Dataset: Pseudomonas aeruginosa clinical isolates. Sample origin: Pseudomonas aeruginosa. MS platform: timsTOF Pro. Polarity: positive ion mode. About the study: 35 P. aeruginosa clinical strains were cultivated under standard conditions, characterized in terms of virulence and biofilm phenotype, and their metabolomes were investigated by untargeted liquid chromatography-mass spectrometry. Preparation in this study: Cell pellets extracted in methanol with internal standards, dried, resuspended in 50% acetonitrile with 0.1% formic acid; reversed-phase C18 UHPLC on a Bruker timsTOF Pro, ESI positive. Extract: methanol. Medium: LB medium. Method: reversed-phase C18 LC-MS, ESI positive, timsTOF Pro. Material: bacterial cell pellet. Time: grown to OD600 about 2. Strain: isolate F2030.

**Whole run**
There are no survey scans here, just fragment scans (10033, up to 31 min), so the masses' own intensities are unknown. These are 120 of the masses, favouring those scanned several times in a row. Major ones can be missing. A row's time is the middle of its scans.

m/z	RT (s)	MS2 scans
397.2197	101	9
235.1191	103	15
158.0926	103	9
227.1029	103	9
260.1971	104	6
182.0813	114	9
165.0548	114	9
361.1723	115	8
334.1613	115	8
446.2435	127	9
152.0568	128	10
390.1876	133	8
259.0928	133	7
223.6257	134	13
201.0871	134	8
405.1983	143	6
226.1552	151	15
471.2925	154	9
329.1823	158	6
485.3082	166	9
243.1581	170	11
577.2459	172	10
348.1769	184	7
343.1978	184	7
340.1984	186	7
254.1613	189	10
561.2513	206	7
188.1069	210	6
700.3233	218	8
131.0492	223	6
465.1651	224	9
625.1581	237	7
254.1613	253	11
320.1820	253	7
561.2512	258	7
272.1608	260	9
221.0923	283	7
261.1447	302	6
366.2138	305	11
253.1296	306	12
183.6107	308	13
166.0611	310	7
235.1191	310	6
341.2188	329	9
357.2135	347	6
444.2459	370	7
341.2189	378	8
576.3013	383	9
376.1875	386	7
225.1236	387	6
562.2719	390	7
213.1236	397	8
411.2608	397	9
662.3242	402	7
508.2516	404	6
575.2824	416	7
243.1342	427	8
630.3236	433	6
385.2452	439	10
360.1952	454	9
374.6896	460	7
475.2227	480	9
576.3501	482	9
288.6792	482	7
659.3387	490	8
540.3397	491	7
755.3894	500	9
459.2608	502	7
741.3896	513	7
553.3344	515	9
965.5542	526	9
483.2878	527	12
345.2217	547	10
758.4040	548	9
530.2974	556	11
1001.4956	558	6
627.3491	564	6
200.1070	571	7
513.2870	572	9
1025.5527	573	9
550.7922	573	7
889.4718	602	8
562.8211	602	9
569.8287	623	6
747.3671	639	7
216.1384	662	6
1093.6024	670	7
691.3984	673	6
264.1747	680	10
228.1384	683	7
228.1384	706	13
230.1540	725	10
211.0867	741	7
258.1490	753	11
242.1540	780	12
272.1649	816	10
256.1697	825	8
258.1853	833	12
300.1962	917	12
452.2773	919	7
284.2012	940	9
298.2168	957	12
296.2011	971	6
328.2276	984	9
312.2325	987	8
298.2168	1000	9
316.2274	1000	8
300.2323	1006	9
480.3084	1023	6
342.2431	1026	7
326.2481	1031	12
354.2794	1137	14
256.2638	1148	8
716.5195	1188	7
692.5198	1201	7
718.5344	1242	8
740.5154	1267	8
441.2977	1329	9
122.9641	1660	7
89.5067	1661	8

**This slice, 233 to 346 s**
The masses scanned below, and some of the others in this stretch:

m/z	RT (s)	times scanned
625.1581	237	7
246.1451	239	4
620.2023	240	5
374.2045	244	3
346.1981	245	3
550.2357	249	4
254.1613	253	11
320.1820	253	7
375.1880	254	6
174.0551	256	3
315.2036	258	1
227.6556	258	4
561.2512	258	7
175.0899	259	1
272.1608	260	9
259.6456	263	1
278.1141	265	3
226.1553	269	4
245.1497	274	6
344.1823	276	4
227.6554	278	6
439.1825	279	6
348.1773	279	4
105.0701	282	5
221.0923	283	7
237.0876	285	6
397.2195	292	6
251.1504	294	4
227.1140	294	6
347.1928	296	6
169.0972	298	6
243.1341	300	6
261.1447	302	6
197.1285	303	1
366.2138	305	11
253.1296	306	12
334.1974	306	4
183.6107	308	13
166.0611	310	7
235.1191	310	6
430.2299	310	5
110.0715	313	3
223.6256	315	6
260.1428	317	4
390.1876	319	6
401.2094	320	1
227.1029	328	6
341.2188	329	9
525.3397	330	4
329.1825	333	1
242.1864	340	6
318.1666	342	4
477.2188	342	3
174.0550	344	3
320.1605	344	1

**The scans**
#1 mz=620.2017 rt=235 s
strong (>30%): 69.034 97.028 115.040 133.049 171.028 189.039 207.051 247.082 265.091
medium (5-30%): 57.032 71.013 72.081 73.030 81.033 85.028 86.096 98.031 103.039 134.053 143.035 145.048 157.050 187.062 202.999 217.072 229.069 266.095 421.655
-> Tentatively Ribocitrin, O=C(O)CCC(CC(=O)O)(OC1OC(CO)C(OC2OC(CO)C(O)C2OC2OC(CO)C(O)C2O)C1O)C(=O)O or a related isomer (C22H34O19, [M+NH4]+). (p = 0.51). Likely class: Organooxygen compounds.
Ranked candidates for C22H34O19 [M+NH4]+: Ribocitrin, O=C(O)CCC(CC(=O)O)(OC1OC(CO)C(OC2OC(CO)C(O)C2OC2OC(CO)C(O)C2O)C1O)C(=O)O: 43%; O=C(O)CCC(CC(=O)O)(OC1OC(CO)C(OC2OC(CO)C(O)C2O)C1OC1OC(CO)C(O)C1O)C(=O)O: 11%; other: 46%
Annotated peaks: 69.034 = C4H5O+; 71.013 = C3H3O2+; 81.033 = C5H5O+; 85.028 = C4H5O2+; 97.028 = C5H5O2+; 103.039 = C4H7O3+; 115.040 = C5H7O3+; 133.049 = C5H9O4+; 157.050 = C7H9O4+; 171.028 = C7H7O5+; 189.039 = C7H9O6+; 247.082 = C10H15O7+; 265.091 = C10H17O8+

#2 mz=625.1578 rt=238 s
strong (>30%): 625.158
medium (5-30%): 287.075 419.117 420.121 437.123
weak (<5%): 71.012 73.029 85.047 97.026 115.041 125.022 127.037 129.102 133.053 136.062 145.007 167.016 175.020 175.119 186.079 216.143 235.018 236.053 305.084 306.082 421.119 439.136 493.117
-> Appears at about the same time as scan 1, and the two masses fit one molecule, C22H34O19, as [M+NH4]+ there and [M+Na]+ here. Tentatively Ribocitrin, O=C(O)CCC(CC(=O)O)(OC1OC(CO)C(OC2OC(CO)C(O)C2OC2OC(CO)C(O)C2O)C1O)C(=O)O or a related isomer (C22H34O19, [M+Na]+). This ion alone may not settle the call. (p = 0.51).
Annotated peaks: 71.012 = C3H3O2+; 73.029 = C3H5O2+; 97.026 = C3H6NaO2+; 127.037 = C4H8NaO3+; 287.075 = C12H15O8+; 305.084 = C10H18NaO9+; 419.117 = C15H24NaO12+; 493.117 = C17H26NaO15+; 625.158 = precursor

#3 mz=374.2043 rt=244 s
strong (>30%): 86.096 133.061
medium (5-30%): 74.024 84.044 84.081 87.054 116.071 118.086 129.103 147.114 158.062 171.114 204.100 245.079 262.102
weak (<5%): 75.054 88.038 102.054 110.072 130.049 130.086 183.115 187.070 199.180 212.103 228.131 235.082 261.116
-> Low-mass fragments fit 129.103 C6H13N2O+, 118.086 C5H12NO2+, 116.071 C5H10NO2+, 86.096 C5H12N+, 84.081 C5H10N+, 84.044 C4H6NO+, 74.024 C2H4NO2+. Possible markers: 86.096 (leucine or isoleucine immonium), 84.044 (glutamate or glutamine fragment). Formula: undetermined. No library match.

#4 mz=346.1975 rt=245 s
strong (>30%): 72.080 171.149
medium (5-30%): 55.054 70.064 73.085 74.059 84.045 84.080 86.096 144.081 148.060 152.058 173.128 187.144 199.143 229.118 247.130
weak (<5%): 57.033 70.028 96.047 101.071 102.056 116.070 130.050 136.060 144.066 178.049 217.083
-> Likely formula C15H27N3O6 ([M+H]+, ion C15H28N3O6+). (p = 0.83).
Ranked candidates for C15H27N3O6 [M+H]+: Val-Val-Glu, CC(C)C(N)C(=O)NC(C(=O)NC(CCC(=O)O)C(=O)O)C(C)C: 20%; Val-Glu-Val, CC(C)C(N)C(=O)NC(CCC(=O)O)C(=O)NC(C(=O)O)C(C)C: 7%; Val-Asp-Ile, CCC(C)C(NC(=O)C(CC(=O)O)NC(=O)C(N)C(C)C)C(=O)O: 5%; other: 68%
Annotated peaks: 55.054 = C4H7+; 57.033 = C3H5O+; 70.028 = C3H4NO+; 70.064 = C4H8N+; 72.080 = C4H10N+; 74.059 = C3H8NO+; 84.045 = C4H6NO+; 86.096 = C5H12N+; 101.071 = C4H9N2O+; 102.056 = C4H8NO2+; 116.070 = C5H10NO2+; 130.050 = C5H8NO3+; 136.060 = C4H10NO4+; 144.066 = C6H10NO3+; 144.081 = C10H10N+; 148.060 = C5H10NO4+; 152.058 = C7H8N2O2+•; 171.149 = C9H19N2O+; 173.128 = C8H17N2O2+; 187.144 = C9H19N2O2+; 199.143 = C10H19N2O2+; 217.083 = C8H13N2O5+; 229.118 = C10H17N2O4+

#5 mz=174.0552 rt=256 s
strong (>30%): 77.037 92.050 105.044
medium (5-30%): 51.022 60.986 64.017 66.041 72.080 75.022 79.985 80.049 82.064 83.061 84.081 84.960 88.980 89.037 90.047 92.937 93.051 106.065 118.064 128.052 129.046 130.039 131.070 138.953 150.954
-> Likely formula C10H7NO2 ([M+H]+, ion C10H8NO2+).

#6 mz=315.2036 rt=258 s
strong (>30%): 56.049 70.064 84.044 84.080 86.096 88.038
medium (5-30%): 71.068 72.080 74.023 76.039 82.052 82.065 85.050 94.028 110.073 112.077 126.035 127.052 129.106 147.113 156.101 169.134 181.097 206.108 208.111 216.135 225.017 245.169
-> Likely formula C14H26N4O4 ([M+H]+, ion C14H27N4O4+). This scan alone may not settle the call. (p = 0.76).
Ranked candidates for C14H26N4O4 [M+H]+: Pro-Lys-Ala, CC(NC(=O)C(CCCCN)NC(=O)C1CCCN1)C(=O)O: 11%; prolylalanyllysine, CC(NC(=O)C1CCCN1)C(=O)NC(CCCCN)C(=O)O: 5%; alanylprolyllysine, CC(N)C(=O)N1CCCC1C(=O)NC(CCCCN)C(=O)O: 4%; Lys-Pro-Ala, CC(NC(=O)C1CCCN1C(=O)C(N)CCCCN)C(=O)O: 4%; other: 76%
Annotated peaks: 56.049 = C3H6N+; 70.064 = C4H8N+; 72.080 = C4H10N+; 74.023 = C2H4NO2+; 76.039 = C2H6NO2+; 82.065 = C5H8N+; 84.044 = C4H6NO+; 86.096 = C5H12N+; 94.028 = C5H4NO+; 147.113 = C6H15N2O2+; 169.134 = C9H17N2O+; 181.097 = C9H13N2O2+

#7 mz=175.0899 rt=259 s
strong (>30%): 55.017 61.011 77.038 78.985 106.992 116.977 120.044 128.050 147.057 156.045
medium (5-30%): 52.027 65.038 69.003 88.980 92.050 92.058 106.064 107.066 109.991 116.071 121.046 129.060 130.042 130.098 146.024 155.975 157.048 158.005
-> Formula: undetermined. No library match.

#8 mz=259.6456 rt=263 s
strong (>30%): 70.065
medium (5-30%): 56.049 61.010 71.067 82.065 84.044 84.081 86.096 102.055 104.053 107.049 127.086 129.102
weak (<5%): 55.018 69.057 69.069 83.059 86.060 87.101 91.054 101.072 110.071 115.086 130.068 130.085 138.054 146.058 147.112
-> Low-mass fragments fit 56.049 C3H6N+. Formula: undetermined. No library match.

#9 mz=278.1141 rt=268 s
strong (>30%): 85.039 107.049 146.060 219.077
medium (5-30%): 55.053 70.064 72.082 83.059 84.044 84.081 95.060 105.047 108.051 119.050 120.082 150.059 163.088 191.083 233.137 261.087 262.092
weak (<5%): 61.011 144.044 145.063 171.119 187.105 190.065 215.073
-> Likely formula C13H15N3O4 ([M+H]+, ion C13H16N3O4+). (p = 0.80).
Ranked candidates: NC(=O)CC1NC(=O)C(Cc2ccc(O)cc2)NC1=O as [M+H]+ (in silico): 15%; CC(=O)N1CC(=O)NC(=Cc2ccc(O)cc2)C1=O as [M+NH4]+: 6%; other: 79%
Annotated peaks: 84.044 = C4H6NO+; 84.081 = C5H10N+; 85.039 = C3H5N2O+; 95.060 = C5H7N2+; 107.049 = C7H7O+; 119.050 = C8H7O+; 120.082 = C8H10N+; 144.044 = C9H6NO+; 146.060 = C9H8NO+; 219.077 = C11H11N2O3+ loss of C2H5NO; 261.087 = C13H13N2O4+ loss of NH3

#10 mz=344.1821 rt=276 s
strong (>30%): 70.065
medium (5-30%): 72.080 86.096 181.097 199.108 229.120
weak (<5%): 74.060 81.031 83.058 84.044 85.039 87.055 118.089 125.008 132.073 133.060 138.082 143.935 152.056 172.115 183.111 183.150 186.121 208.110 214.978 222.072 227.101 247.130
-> Tentatively Pro-Glu-Val, CC(C)C(NC(=O)C(CCC(=O)O)NC(=O)C1CCCN1)C(=O)O or a related isomer (C15H25N3O6, [M+H]+). (p = 0.52).
Ranked candidates for C15H25N3O6 [M+H]+: Pro-Glu-Val, CC(C)C(NC(=O)C(CCC(=O)O)NC(=O)C1CCCN1)C(=O)O: 43%; other: 57%
Annotated peaks: 70.065 = C4H8N+; 72.080 = C4H10N+; 84.044 = C4H6NO+; 85.039 = C3H5N2O+; 86.096 = C5H12N+; 181.097 = C9H13N2O2+; 199.108 = C9H15N2O3+

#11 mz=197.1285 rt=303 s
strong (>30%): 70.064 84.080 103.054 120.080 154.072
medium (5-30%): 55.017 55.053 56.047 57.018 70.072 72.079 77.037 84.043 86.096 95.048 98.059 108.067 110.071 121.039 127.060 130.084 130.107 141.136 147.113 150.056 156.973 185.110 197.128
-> Tentative composition C10H17N2O2+.

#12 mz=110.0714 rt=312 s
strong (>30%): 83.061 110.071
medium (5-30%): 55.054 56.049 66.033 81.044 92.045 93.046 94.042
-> Likely formula C5H7N3 ([M+H]+, ion C5H8N3+). This scan alone may not settle the call. (p = 0.89).
Ranked candidates for C5H7N3 [M+H]+: 2-(1H-imidazol-5-yl)ethenamine, NC=Cc1cnc[nH]1: 6%; 3,4-diaminopyridine, N=c1cc[nH]cc1N: 5%; 5-ethenyl-1H-imidazol-4-amine, C=Cc1[nH]cnc1N: 3%; other: 86%
Annotated peaks: 55.054 = C4H7+ loss of CHN3; 56.049 = C3H6N+ loss of C2H2N2; 83.061 = C4H7N2+ loss of HCN; 93.046 = C5H5N2+ loss of NH3; 110.071 = precursor

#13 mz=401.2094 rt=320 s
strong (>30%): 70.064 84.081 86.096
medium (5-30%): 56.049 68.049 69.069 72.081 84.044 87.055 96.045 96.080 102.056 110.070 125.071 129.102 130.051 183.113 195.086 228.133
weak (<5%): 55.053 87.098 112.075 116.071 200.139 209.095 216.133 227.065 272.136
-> Low-mass fragments fit 130.051 C5H8NO3+, 129.102 C6H13N2O+, 125.071 C6H9N2O+, 96.080 C6H10N+, 96.045 C5H6NO+, 87.055 C3H7N2O+, 84.081 C5H10N+, 84.044 C4H6NO+, 72.081 C4H10N+. Possible markers: 84.081 (lysine or pipecolate immonium). Formula: undetermined. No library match.

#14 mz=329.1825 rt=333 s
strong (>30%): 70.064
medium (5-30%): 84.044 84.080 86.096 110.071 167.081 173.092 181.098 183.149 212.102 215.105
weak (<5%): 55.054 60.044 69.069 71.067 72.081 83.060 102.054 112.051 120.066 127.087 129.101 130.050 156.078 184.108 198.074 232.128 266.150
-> Tentative composition C14H25N4O5+. (p = 0.60).
Ranked candidates for C14H24N4O5 [M+H]+: Pro-Asn-Val, CC(C)C(NC(=O)C(CC(N)=O)NC(=O)C1CCCN1)C(=O)O: 14%; CC(C)C(NC(=O)CNC(=O)CNC(=O)C1CCCN1)C(=O)O: 6%; other: 80%
Annotated peaks: 70.064 = C4H8N+; 84.044 = C4H6NO+; 84.080 = C5H10N+; 86.096 = C5H12N+; 110.071 = C5H8N3+; 167.081 = C8H11N2O2+; 173.092 = C7H13N2O3+; 183.149 = C10H19N2O+; 212.102 = C9H14N3O3+

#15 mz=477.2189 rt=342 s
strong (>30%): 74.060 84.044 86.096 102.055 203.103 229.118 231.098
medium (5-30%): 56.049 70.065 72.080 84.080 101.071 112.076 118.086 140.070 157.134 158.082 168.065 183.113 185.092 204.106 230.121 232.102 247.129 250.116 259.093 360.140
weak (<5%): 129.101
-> Likely formula C19H32N4O10 ([M+H]+, ion C19H33N4O10+). (p = 0.97). Likely class: Polypeptides.
Ranked candidates for C19H32N4O10 [M+H]+: CC(C)C(NC(=O)C(CCC(=O)O)NC(=O)C(CCC(=O)O)NC(=O)C(N)C(C)O)C(=O)O (in silico): 16%; other: 84%
Annotated peaks: 56.049 = C3H6N+; 70.065 = C4H8N+; 72.080 = C4H10N+; 74.060 = C3H8NO+; 84.044 = C4H6NO+; 84.080 = C5H10N+; 86.096 = C5H12N+; 101.071 = C4H9N2O+; 102.055 = C4H8NO2+; 112.076 = C6H10NO+; 118.086 = C5H12NO2+; 129.101 = C6H13N2O+; 140.070 = C7H10NO2+; 157.134 = C8H17N2O+; 168.065 = C8H10NO3+; 183.113 = C9H15N2O2+; 185.092 = C8H13N2O3+; 203.103 = C8H15N2O4+; 229.118 = C10H17N2O4+; 231.098 = C9H15N2O5+; 247.129 = C10H19N2O5+; 259.093 = C10H15N2O6+; 360.140 = C14H22N3O8+

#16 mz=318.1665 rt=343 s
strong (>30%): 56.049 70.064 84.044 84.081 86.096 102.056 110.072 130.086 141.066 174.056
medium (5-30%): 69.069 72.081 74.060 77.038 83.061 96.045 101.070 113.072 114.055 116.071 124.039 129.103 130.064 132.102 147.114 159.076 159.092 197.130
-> Likely formula C13H23N3O6 ([M+H]+, ion C13H24N3O6+). (p = 0.99).
Annotated peaks: 56.049 = C3H6N+; 69.069 = C5H9+; 70.064 = C4H8N+; 72.081 = C4H10N+; 74.060 = C3H8NO+; 77.038 = C6H5+; 83.061 = C4H7N2+; 84.044 = C4H6NO+; 84.081 = C5H10N+; 86.096 = C5H12N+; 96.045 = C5H6NO+; 101.070 = C4H9N2O+; 102.056 = C4H8NO2+; 110.072 = C5H8N3+; 113.072 = C5H9N2O+; 114.055 = C5H8NO2+; 116.071 = C5H10NO2+; 124.039 = C6H6NO2+; 129.103 = C6H13N2O+; 130.086 = C6H12NO2+; 132.102 = C6H14NO2+; 141.066 = C6H9N2O2+; 159.076 = C6H11N2O3+; 159.092 = C10H11N2+; 174.056 = C10H8NO2+; 197.130 = C10H17N2O2+

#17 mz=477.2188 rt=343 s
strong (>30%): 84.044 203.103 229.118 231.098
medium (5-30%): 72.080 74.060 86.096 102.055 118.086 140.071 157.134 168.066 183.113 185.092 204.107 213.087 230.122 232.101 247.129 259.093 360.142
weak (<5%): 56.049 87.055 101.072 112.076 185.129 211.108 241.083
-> Likely formula C19H32N4O10 ([M+H]+, ion C19H33N4O10+). (p = 0.98). Likely class: Polypeptides.
Ranked candidates for C19H32N4O10 [M+H]+: CC(C)C(NC(=O)C(CCC(=O)O)NC(=O)C(CCC(=O)O)NC(=O)C(N)C(C)O)C(=O)O (in silico): 16%; other: 84%
Annotated peaks: 72.080 = C4H10N+; 74.060 = C3H8NO+; 84.044 = C4H6NO+; 86.096 = C5H12N+; 102.055 = C4H8NO2+; 112.076 = C6H10NO+; 118.086 = C5H12NO2+; 140.071 = C7H10NO2+; 157.134 = C8H17N2O+; 168.066 = C8H10NO3+; 183.113 = C9H15N2O2+; 185.092 = C8H13N2O3+; 185.129 = C9H17N2O2+; 203.103 = C8H15N2O4+; 213.087 = C9H13N2O4+; 229.118 = C10H17N2O4+; 231.098 = C9H15N2O5+; 241.083 = C10H13N2O5+; 247.129 = C10H19N2O5+; 259.093 = C10H15N2O6+

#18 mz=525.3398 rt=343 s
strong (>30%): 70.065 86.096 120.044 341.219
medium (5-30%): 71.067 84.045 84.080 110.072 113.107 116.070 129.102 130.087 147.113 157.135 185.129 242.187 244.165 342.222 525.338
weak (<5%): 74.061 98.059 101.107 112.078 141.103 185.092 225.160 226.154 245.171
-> Likely formula C25H44N6O6 ([M+H]+, ion C25H45N6O6+). (p = 0.99). Likely class: Polypeptides.
Annotated peaks: 70.065 = C4H8N+; 84.045 = C4H6NO+; 84.080 = C5H10N+; 86.096 = C5H12N+; 110.072 = C5H8N3+; 113.107 = C6H13N2+; 116.070 = C5H10NO2+; 120.044 = C7H6NO+; 129.102 = C6H13N2O+; 130.087 = C6H12NO2+; 141.103 = C7H13N2O+; 147.113 = C6H15N2O2+; 185.092 = C8H13N2O3+; 185.129 = C9H17N2O2+; 225.160 = C12H21N2O2+; 226.154 = C11H20N3O2+; 242.187 = C12H24N3O2+; 244.165 = C11H22N3O3+; 341.219 = C16H29N4O4+; 525.338 = precursor

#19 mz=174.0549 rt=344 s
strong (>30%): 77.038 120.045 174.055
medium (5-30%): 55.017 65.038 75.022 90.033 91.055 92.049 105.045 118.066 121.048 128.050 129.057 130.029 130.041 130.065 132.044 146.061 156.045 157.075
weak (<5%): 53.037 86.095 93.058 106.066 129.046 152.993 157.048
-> Likely formula C10H7NO2 ([M+H]+, ion C10H8NO2+). (p = 0.81).
Annotated peaks: 55.017 = C3H3O+; 65.038 = C5H5+; 77.038 = C6H5+ loss of C4H3NO2; 90.033 = C6H4N+ loss of C4H4O2; 91.055 = C7H7+ loss of C3HNO2; 92.049 = C6H6N+ loss of C4H2O2; 120.045 = C7H6NO+ loss of C3H2O; 128.050 = C9H6N+ loss of CH2O2; 130.041 = C9H6O+•; 130.065 = C9H8N+ loss of CO2; 132.044 = C8H6NO+ loss of C2H2O; 156.045 = C10H6NO+ loss of H2O; 174.055 = precursor

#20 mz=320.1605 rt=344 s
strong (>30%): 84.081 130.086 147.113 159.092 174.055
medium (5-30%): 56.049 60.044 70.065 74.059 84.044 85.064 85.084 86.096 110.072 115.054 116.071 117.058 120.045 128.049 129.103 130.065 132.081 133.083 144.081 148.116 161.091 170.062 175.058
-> Tentative composition C16H22N3O4+. The call may need more than this one scan. (p = 0.56).
Annotated peaks: 56.049 = C3H6N+; 60.044 = C2H6NO+; 70.065 = C4H8N+; 84.044 = C4H6NO+; 84.081 = C5H10N+; 86.096 = C5H12N+; 110.072 = C5H8N3+; 115.054 = C9H7+; 116.071 = C5H10NO2+; 120.045 = C7H6NO+; 128.049 = C9H6N+; 129.103 = C6H13N2O+; 130.065 = C9H8N+; 130.086 = C6H12NO2+; 132.081 = C9H10N+; 144.081 = C10H10N+; 147.113 = C6H15N2O2+; 159.092 = C10H11N2+; 174.055 = C10H8NO2+

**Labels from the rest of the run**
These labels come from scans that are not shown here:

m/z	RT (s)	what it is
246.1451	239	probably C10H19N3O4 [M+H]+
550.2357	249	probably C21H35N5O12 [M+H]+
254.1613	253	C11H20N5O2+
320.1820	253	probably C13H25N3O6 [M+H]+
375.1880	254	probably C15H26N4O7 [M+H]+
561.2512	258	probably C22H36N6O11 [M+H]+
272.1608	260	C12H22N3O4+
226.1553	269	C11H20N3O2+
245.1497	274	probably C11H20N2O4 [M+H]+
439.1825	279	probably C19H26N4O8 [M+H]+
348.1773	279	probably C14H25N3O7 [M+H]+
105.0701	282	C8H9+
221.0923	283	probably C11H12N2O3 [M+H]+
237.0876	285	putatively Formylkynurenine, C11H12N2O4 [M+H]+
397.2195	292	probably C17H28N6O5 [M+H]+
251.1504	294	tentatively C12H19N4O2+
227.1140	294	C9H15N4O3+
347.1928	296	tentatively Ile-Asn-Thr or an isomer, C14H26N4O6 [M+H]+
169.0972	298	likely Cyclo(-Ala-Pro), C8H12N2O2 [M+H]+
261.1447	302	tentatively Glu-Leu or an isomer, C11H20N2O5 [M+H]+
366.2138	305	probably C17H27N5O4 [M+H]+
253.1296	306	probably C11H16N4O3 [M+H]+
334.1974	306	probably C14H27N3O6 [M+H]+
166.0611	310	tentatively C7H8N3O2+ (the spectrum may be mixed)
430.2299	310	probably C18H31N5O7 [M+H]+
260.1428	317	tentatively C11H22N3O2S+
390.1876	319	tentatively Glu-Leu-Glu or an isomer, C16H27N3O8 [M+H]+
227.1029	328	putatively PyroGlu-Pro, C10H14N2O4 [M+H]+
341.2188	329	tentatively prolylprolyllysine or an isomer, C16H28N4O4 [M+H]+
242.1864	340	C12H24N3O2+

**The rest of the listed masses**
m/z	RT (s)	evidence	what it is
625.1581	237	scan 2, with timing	probably [M+Na]+ of the molecule that gives 620.2023 (tentatively Ribocitrin or an isomer)
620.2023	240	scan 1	tentatively Ribocitrin or an isomer, C22H34O19 [M+NH4]+
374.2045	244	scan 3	unknown
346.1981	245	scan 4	probably C15H27N3O6 [M+H]+
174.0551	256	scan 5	probably C10H7NO2 [M+H]+
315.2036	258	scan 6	probably C14H26N4O4 [M+H]+
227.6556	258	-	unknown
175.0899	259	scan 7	unknown
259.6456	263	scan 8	unknown
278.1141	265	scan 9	probably C13H15N3O4 [M+H]+
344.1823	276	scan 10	tentatively Pro-Glu-Val or an isomer, C15H25N3O6 [M+H]+
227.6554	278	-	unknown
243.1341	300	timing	probably [M+H-H2O]+ of the molecule that gives 261.1447 (tentatively Glu-Leu or an isomer)
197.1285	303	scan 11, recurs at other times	tentatively C10H17N2O2+ (perhaps background, or a peak's tail)
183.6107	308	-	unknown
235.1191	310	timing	probably [M+H-H2O]+ of the molecule that gives 253.1296 (C11H16N4O3)
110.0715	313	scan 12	probably C5H7N3 [M+H]+
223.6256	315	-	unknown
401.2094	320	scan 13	unknown
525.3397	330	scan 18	probably C25H44N6O6 [M+H]+
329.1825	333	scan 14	tentatively C14H25N4O5+
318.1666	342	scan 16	probably C13H23N3O6 [M+H]+
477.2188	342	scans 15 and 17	probably C19H32N4O10 [M+H]+
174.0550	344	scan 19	probably C10H7NO2 [M+H]+
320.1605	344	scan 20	tentatively C16H22N3O4+

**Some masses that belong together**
- At 240 s, 2 masses probably come from one molecule, tentatively Ribocitrin or an isomer (C22H34O19): 620.2023 [M+NH4]+ and 625.1581 [M+Na]+.
- At 302 s, 2 masses probably come from one molecule, tentatively Glu-Leu or an isomer (C11H20N2O5): 261.1447 [M+H]+ and 243.1341 [M+H-H2O]+.
- At 306 s, 2 masses probably come from one molecule, C11H16N4O3: 253.1296 [M+H]+ and 235.1191 [M+H-H2O]+.